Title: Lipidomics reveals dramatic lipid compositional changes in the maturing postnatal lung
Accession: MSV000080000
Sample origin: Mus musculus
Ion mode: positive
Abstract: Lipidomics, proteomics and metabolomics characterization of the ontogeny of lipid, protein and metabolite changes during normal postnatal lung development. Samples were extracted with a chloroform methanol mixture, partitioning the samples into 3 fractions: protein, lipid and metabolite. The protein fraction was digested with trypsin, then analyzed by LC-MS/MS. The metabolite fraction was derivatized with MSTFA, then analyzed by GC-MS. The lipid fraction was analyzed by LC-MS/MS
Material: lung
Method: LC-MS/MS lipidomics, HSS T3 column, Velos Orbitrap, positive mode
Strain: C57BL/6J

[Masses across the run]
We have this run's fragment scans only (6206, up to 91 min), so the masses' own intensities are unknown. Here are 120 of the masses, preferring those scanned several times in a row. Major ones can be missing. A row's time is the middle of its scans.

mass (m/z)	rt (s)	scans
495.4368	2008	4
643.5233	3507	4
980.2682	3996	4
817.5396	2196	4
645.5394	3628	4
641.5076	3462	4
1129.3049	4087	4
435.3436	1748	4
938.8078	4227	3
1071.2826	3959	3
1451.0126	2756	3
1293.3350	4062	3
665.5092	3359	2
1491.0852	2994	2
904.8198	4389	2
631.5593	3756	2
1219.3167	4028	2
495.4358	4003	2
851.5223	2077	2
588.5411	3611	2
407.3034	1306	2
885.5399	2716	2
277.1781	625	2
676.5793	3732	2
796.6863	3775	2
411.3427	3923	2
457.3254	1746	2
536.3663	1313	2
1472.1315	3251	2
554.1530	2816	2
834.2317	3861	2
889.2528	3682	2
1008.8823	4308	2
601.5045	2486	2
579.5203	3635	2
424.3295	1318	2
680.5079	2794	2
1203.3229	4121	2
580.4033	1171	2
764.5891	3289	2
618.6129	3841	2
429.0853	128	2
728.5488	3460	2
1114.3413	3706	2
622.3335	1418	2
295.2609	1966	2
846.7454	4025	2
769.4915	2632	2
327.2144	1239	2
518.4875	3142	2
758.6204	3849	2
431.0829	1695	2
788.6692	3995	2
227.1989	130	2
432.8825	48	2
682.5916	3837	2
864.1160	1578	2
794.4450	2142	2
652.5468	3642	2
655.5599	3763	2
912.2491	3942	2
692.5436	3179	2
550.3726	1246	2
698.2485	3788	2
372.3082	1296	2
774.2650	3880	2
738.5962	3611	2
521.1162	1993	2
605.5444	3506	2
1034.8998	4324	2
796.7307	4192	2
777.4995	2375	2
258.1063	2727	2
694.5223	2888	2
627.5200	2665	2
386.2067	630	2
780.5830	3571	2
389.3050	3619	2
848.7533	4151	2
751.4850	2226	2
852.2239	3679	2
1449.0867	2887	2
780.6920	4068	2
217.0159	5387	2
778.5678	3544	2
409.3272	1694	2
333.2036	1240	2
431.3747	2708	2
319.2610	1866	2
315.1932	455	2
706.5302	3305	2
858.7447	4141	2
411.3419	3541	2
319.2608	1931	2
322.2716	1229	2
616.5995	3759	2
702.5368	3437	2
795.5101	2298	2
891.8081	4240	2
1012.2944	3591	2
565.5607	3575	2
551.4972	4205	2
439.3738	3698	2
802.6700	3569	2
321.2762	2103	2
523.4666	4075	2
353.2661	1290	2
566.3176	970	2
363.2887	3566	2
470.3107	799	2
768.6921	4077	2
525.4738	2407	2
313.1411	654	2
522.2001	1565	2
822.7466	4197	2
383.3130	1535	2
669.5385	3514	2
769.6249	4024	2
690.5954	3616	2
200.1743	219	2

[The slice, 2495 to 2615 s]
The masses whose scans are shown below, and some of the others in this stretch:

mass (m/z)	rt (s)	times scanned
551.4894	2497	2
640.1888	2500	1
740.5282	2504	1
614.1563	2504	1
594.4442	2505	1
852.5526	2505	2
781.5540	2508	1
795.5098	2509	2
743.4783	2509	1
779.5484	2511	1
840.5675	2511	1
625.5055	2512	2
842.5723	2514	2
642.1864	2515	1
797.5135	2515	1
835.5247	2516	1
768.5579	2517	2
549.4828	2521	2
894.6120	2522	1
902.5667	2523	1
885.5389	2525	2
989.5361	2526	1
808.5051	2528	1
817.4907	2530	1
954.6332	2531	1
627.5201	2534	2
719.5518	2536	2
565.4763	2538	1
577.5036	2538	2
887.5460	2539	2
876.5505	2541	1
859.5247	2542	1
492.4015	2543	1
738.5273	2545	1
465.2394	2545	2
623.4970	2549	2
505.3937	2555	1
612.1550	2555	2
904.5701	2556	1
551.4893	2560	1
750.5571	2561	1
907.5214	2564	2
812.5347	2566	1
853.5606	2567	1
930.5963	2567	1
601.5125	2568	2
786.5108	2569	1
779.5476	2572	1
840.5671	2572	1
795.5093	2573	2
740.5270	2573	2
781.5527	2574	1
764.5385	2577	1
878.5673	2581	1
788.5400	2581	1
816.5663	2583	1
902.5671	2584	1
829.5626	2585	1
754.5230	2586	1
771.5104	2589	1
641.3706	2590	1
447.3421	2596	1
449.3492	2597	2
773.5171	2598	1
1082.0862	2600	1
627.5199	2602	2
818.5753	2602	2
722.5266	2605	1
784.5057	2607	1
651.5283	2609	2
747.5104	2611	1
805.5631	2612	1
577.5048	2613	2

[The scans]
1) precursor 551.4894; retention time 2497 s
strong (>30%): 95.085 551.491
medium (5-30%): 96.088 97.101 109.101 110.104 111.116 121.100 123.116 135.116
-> Fragments with one fitting formula: 135.116 C10H15+, 123.116 C9H15+, 121.100 C9H13+, 111.116 C8H15+, 109.101 C8H13+, 97.101 C7H13+, 95.085 C7H11+.

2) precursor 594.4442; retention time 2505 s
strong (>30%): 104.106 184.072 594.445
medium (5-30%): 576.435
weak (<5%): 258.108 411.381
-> Fragments are those of a lysophosphatidylcholine. Mass fits LPC 23:0, C31H64NO7P, as [M+H]+.
Assigned peaks: m/z 104.106 C5H14NO+; m/z 184.072 C5H15NO4P+; m/z 576.435 C31H63NO6P+ loss of H2O; m/z 594.445 precursor

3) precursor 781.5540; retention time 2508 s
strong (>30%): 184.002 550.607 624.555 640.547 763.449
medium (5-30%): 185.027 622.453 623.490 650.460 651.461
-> A weak lead: PS 34:1, C40H76NO10P, [M+NH4]+. The selected precursor is its M+2 isotope peak.

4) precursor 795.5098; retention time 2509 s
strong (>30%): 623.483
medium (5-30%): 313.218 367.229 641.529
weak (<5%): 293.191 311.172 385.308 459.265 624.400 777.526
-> Ion C44H76O10P+, likely [M+H-H2O]+ of C44H77O11P; structure open. A better scan would help confirm this.
Assigned peaks: m/z 623.483 C37H67O7+; m/z 641.529 C38H73O7+

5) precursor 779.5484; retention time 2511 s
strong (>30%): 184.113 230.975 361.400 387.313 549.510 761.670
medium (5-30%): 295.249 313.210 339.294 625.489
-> Probably PS 34:1, C40H76NO10P, as [M+NH4]+.

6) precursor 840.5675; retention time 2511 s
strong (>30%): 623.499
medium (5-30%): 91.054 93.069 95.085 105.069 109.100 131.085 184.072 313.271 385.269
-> Ion C46H83NO10P+, likely [M+H]+ of C46H82NO10P; structure open.
Assigned peaks: m/z 91.054 C7H7+; m/z 93.069 C7H9+; m/z 95.085 C7H11+; m/z 105.069 C8H9+; m/z 109.100 C8H13+; m/z 131.085 C10H11+; m/z 184.072 C5H15NO4P+; m/z 313.271 C19H37O3+

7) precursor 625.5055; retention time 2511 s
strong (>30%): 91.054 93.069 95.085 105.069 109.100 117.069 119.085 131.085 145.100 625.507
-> Fragments with one fitting formula: 145.100 C11H13+, 131.085 C10H11+, 119.085 C9H11+, 117.069 C9H9+, 109.100 C8H13+, 105.069 C8H9+, 95.085 C7H11+, 93.069 C7H9+, 91.054 C7H7+. Often a marker: 91.054 (benzyl or tropylium); isomers are possible.

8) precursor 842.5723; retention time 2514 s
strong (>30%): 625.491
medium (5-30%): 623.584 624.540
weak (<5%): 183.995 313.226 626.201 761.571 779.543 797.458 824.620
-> Tentative composition C46H83NO10P+. The selected precursor is its M+2 isotope peak.

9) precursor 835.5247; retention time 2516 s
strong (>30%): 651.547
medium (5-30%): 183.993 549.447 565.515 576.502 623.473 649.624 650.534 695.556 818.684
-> A weak lead: PI 34:2, C43H79O13P, [M+H]+.
Assigned peaks: m/z 549.447 C34H61O5+; m/z 565.515 C36H69O4+; m/z 623.473 C37H68O5P+; m/z 651.547 C40H76O4P+

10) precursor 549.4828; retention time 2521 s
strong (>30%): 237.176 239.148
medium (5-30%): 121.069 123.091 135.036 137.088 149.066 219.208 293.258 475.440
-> Ion formula C35H65O4+; adduct and structure open. A better scan would help confirm this. Much of the strong signal is not assigned to this ion.

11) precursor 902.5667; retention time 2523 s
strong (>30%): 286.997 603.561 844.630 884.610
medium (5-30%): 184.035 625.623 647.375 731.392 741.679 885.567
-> Tentative composition C47H85NO13P+. Another ion of the same compound would help confirm this.
Assigned peaks: m/z 184.035 C8H8O5+•; m/z 625.623 C44H81O+; m/z 885.567 C47H84NO12P+•

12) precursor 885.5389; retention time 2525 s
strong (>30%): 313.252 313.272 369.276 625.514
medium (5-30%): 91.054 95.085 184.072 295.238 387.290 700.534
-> Probably PI 38:5, C47H81O13P, as [M+H]+.
Assigned peaks: m/z 91.054 C7H7+; m/z 95.085 C7H11+; m/z 295.238 C15H36O3P+; m/z 313.252 C22H33O+; m/z 313.272 C19H37O3+

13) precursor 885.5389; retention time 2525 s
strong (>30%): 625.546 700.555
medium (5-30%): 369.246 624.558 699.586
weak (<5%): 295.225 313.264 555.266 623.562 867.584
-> A weak lead: PI 38:5, C47H81O13P, [M+H]+. A better scan would help confirm this.
Assigned peaks: m/z 369.246 C17H37O8+; m/z 699.586 C45H79O5+; m/z 700.555 C44H77O4P+•

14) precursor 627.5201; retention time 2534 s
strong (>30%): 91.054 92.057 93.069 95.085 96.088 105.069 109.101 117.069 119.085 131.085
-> Fragments with one fitting formula: 131.085 C10H11+, 119.085 C9H11+, 117.069 C9H9+, 109.101 C8H13+, 105.069 C8H9+, 95.085 C7H11+, 93.069 C7H9+, 91.054 C7H7+. Often a marker: 91.054 (benzyl or tropylium); isomers are possible.

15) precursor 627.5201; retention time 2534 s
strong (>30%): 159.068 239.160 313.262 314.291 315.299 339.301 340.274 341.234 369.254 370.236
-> No annotation.

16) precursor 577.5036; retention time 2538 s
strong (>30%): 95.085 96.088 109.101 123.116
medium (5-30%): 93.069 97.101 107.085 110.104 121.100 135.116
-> Fragments with one fitting formula: 135.116 C10H15+, 123.116 C9H15+, 121.100 C9H13+, 109.101 C8H13+, 107.085 C8H11+, 97.101 C7H13+, 95.085 C7H11+, 93.069 C7H9+.

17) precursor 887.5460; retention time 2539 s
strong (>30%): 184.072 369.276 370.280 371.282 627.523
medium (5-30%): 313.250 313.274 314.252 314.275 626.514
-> No confident match or formula.

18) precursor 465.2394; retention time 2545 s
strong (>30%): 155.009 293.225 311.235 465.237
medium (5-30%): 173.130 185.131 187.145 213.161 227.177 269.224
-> Formula candidates: C23H38NaO8+ 0.21.

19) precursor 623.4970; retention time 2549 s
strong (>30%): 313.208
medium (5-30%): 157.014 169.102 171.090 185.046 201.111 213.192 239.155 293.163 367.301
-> Ion formula C41H67O4+; adduct and structure open. A better scan would help confirm this. Much of the strong signal is not assigned to this ion.

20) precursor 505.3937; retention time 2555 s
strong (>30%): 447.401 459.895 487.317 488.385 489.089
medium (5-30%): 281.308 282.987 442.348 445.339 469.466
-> Tentative composition C30H53N2O4+. A better scan would help confirm this. Much of the strong signal is not assigned to this ion.

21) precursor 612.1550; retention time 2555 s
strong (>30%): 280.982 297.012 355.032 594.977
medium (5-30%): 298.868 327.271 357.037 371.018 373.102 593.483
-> Reads as siloxane background ion. A better scan would help confirm this.

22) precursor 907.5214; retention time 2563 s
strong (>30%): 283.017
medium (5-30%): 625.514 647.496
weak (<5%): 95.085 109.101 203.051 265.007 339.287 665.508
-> Ion C47H81NaO13P+, likely [M+Na]+ of C47H81O13P; structure open. Class: Glycerophospholipids.
Assigned peaks: m/z 265.007 C6H11NaO8P+; m/z 283.017 C6H13NaO9P+; m/z 339.287 C21H39O3+

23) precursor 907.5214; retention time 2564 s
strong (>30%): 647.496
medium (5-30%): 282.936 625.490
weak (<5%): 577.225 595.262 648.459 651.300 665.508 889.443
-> Ion C47H81NaO13P+, likely [M+Na]+ of C47H81O13P; structure open. A better scan would help confirm this.

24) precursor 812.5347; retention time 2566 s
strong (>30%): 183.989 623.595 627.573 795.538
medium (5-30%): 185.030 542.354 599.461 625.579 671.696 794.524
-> Tentative composition C44H79NO10P+. A better scan would help confirm this.

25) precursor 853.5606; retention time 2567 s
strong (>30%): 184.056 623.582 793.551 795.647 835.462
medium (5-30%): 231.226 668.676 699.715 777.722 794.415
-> Tentative composition C46H82N2O10P+. Another ion of the same compound would help confirm this.

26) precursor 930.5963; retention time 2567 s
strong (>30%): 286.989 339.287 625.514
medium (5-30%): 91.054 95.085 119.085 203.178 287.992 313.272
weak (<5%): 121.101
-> A weak lead: PI 40:5, C49H85O13P, [M+NH4]+.
Assigned peaks: m/z 91.054 C7H7+; m/z 95.085 C7H11+; m/z 119.085 C9H11+; m/z 121.101 C9H13+; m/z 203.178 C15H23+; m/z 313.272 C19H37O3+; m/z 339.287 C21H39O3+

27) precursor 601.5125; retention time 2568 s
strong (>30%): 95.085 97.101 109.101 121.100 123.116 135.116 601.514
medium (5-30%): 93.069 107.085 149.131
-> Ion C39H69O4+, likely [M+H-H2O]+ of C39H70O5; structure open.
Assigned peaks: m/z 93.069 C7H9+; m/z 95.085 C7H11+; m/z 97.101 C7H13+; m/z 107.085 C8H11+; m/z 109.101 C8H13+; m/z 121.100 C9H13+; m/z 123.116 C9H15+; m/z 135.116 C10H15+; m/z 149.131 C11H17+; m/z 601.514 precursor

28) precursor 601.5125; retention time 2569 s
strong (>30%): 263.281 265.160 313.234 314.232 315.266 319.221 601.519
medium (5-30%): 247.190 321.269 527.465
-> Tentative composition C39H69O4+. A better scan would help confirm this. Much of the strong signal is not assigned to this ion.

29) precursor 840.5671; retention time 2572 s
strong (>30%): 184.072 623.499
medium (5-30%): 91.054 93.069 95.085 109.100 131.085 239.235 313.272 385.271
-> Ion C46H83NO10P+, likely [M+H]+ of C46H82NO10P; structure open.
Assigned peaks: m/z 91.054 C7H7+; m/z 93.069 C7H9+; m/z 95.085 C7H11+; m/z 109.100 C8H13+; m/z 131.085 C10H11+; m/z 184.072 C5H15NO4P+; m/z 239.235 C16H31O+; m/z 313.272 C19H37O3+

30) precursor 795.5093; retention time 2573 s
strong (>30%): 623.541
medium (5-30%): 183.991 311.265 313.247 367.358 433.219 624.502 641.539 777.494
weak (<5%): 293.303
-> Ion formula C44H76O10P+; adduct and structure open. A better scan would help confirm this.

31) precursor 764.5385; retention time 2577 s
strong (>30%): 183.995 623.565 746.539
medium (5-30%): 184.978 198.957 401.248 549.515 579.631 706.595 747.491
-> Tentative composition C40H79NO10P+.

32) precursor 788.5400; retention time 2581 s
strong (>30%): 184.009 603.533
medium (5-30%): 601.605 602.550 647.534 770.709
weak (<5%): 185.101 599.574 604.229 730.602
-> [M+H]+ of PS 36:2, C42H78NO10P (rule-based lipid annotation).
Assigned peaks: m/z 603.533 C39H71O4+; m/z 647.534 C37H76O6P+

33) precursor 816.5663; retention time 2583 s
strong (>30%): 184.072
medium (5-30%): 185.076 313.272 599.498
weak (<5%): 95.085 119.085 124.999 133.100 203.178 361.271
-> Probably PS 38:2, C44H82NO10P, as [M+H]+.
Assigned peaks: m/z 184.072 C5H15NO4P+; m/z 313.272 C19H37O3+; m/z 599.498 C39H67O4+

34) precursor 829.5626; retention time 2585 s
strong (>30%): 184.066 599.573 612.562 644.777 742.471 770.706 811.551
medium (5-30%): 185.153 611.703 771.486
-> Tentative composition C44H82N2O10P+. A better scan would help confirm this.
Assigned peaks: m/z 185.153 C11H21O2+; m/z 599.573 C41H75O2+; m/z 742.471 C40H71O10P+•; m/z 771.486 C40H72N2O10P+ loss of C4H10; m/z 811.551 C44H80N2O9P+ loss of H2O

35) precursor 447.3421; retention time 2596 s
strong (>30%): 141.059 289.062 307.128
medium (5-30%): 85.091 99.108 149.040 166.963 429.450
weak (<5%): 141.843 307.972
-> Tentative composition C28H47O4+. A better scan would help confirm this. Much of the strong signal is not assigned to this ion.

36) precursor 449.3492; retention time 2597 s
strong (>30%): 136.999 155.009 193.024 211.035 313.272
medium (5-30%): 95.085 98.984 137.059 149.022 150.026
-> Fragments with one fitting formula: 95.085 C7H11+.

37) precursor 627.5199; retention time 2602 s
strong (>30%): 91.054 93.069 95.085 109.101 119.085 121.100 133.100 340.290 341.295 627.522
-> Fragments with one fitting formula: 133.100 C10H13+, 121.100 C9H13+, 119.085 C9H11+, 109.101 C8H13+, 95.085 C7H11+, 93.069 C7H9+, 91.054 C7H7+. Often a marker: 91.054 (benzyl or tropylium); isomers are possible.

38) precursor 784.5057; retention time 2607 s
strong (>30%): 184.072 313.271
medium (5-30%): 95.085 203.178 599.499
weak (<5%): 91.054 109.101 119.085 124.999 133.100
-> Ion C42H75NO10P+, likely [M+H]+ of C42H74NO10P; structure open.
Assigned peaks: m/z 95.085 C7H11+; m/z 119.085 C9H11+; m/z 184.072 C5H15NO4P+; m/z 203.178 C15H23+; m/z 313.271 C19H37O3+; m/z 599.499 C39H67O4+

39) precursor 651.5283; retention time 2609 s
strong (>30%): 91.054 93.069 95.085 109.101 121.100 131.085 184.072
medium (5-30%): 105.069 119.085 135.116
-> Level 4: C43H71O4+.
Assigned peaks: m/z 91.054 C7H7+; m/z 93.069 C7H9+; m/z 95.085 C7H11+; m/z 105.069 C8H9+; m/z 109.101 C8H13+; m/z 119.085 C9H11+; m/z 121.100 C9H13+; m/z 131.085 C10H11+; m/z 135.116 C10H15+

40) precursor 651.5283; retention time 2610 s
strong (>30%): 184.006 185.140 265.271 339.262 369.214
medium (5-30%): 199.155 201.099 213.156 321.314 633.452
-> Ion formula C43H71O4+; adduct and structure open. A better scan would help confirm this. Much of the strong signal is not assigned to this ion.

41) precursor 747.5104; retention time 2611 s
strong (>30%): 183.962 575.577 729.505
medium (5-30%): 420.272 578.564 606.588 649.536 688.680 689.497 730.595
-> Tentative composition C40H76O10P+. A better scan would help confirm this.

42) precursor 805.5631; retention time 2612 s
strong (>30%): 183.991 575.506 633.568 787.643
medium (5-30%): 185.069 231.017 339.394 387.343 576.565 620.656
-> A weak lead: PS 36:2, C42H78NO10P, [M+NH4]+.
Assigned peaks: m/z 183.991 C7H5O4P+•; m/z 387.343 C23H47O4+; m/z 576.565 C38H74NO2+

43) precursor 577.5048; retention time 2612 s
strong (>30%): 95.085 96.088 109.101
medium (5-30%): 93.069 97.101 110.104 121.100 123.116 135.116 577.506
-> Fragments with one fitting formula: 135.116 C10H15+, 123.116 C9H15+, 121.100 C9H13+, 109.101 C8H13+, 97.101 C7H13+, 95.085 C7H11+, 93.069 C7H9+.

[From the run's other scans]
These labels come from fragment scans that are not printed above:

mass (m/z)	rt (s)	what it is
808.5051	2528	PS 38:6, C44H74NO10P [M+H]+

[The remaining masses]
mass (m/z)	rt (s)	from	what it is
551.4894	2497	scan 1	unknown
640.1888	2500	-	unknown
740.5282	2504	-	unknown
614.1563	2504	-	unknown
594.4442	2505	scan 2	LPC 23:0, C31H64NO7P [M+H]+
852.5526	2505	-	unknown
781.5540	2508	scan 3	perhaps an isotope peak of C40H80N2O10P+
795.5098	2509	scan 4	probably C44H77O11P [M+H-H2O]+
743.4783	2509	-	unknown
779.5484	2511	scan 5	likely PS 34:1, C40H76NO10P [M+NH4]+
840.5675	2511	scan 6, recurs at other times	probably C46H82NO10P [M+H]+ (perhaps background, or a peak's tail)
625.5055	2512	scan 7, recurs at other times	unknown (perhaps background, or a peak's tail)
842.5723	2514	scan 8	perhaps an isotope peak of C46H83NO10P+
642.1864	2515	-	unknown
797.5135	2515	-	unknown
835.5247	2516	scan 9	tentatively PI 34:2, C43H79O13P [M+H]+
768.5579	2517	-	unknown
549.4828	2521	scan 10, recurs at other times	probably C35H65O4+ (the spectrum may be mixed) (perhaps background, or a peak's tail)
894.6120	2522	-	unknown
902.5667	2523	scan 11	tentatively C47H85NO13P+
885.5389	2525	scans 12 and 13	likely PI 38:5, C47H81O13P [M+H]+
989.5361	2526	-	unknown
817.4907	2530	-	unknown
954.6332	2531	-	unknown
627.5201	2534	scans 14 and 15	unknown
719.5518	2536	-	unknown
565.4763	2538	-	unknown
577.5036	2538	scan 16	unknown
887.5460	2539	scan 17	unknown
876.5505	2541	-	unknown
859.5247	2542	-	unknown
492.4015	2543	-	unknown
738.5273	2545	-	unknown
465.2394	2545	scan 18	unknown
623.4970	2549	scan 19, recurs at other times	probably C41H67O4+ (the spectrum may be mixed) (perhaps background, or a peak's tail)
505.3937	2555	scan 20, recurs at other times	tentatively C30H53N2O4+ (the spectrum may be mixed) (perhaps background, or a peak's tail)
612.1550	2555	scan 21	probably a siloxane background ion
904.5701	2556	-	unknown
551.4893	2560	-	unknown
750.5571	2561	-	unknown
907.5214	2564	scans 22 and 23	probably C47H81O13P [M+Na]+
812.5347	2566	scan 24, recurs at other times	tentatively C44H79NO10P+ (perhaps background, or a peak's tail)
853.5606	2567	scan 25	tentatively C46H82N2O10P+
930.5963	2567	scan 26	tentatively PI 40:5, C49H85O13P [M+NH4]+
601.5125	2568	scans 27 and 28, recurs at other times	probably C39H70O5 [M+H-H2O]+ (perhaps background, or a peak's tail)
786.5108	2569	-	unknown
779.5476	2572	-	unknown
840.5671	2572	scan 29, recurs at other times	probably C46H82NO10P [M+H]+ (perhaps background, or a peak's tail)
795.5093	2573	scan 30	probably C44H76O10P+
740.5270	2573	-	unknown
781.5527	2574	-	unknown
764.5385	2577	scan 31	tentatively C40H79NO10P+
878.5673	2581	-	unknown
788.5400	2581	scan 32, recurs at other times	PS 36:2, C42H78NO10P [M+H]+ (perhaps background, or a peak's tail)
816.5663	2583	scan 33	likely PS 38:2, C44H82NO10P [M+H]+
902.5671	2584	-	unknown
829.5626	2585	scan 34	tentatively C44H82N2O10P+
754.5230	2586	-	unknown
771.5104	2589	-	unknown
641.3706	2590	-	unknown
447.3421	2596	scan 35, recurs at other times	tentatively C28H47O4+ (the spectrum may be mixed) (perhaps background, or a peak's tail)
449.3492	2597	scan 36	unknown
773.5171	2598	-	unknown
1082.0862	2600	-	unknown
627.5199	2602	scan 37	unknown
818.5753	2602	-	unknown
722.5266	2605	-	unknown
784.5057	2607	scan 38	probably C42H74NO10P [M+H]+
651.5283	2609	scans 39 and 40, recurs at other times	C43H71O4+ (perhaps background, or a peak's tail)
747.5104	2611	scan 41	tentatively C40H76O10P+
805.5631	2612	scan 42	tentatively PS 36:2, C42H78NO10P [M+NH4]+
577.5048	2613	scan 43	unknown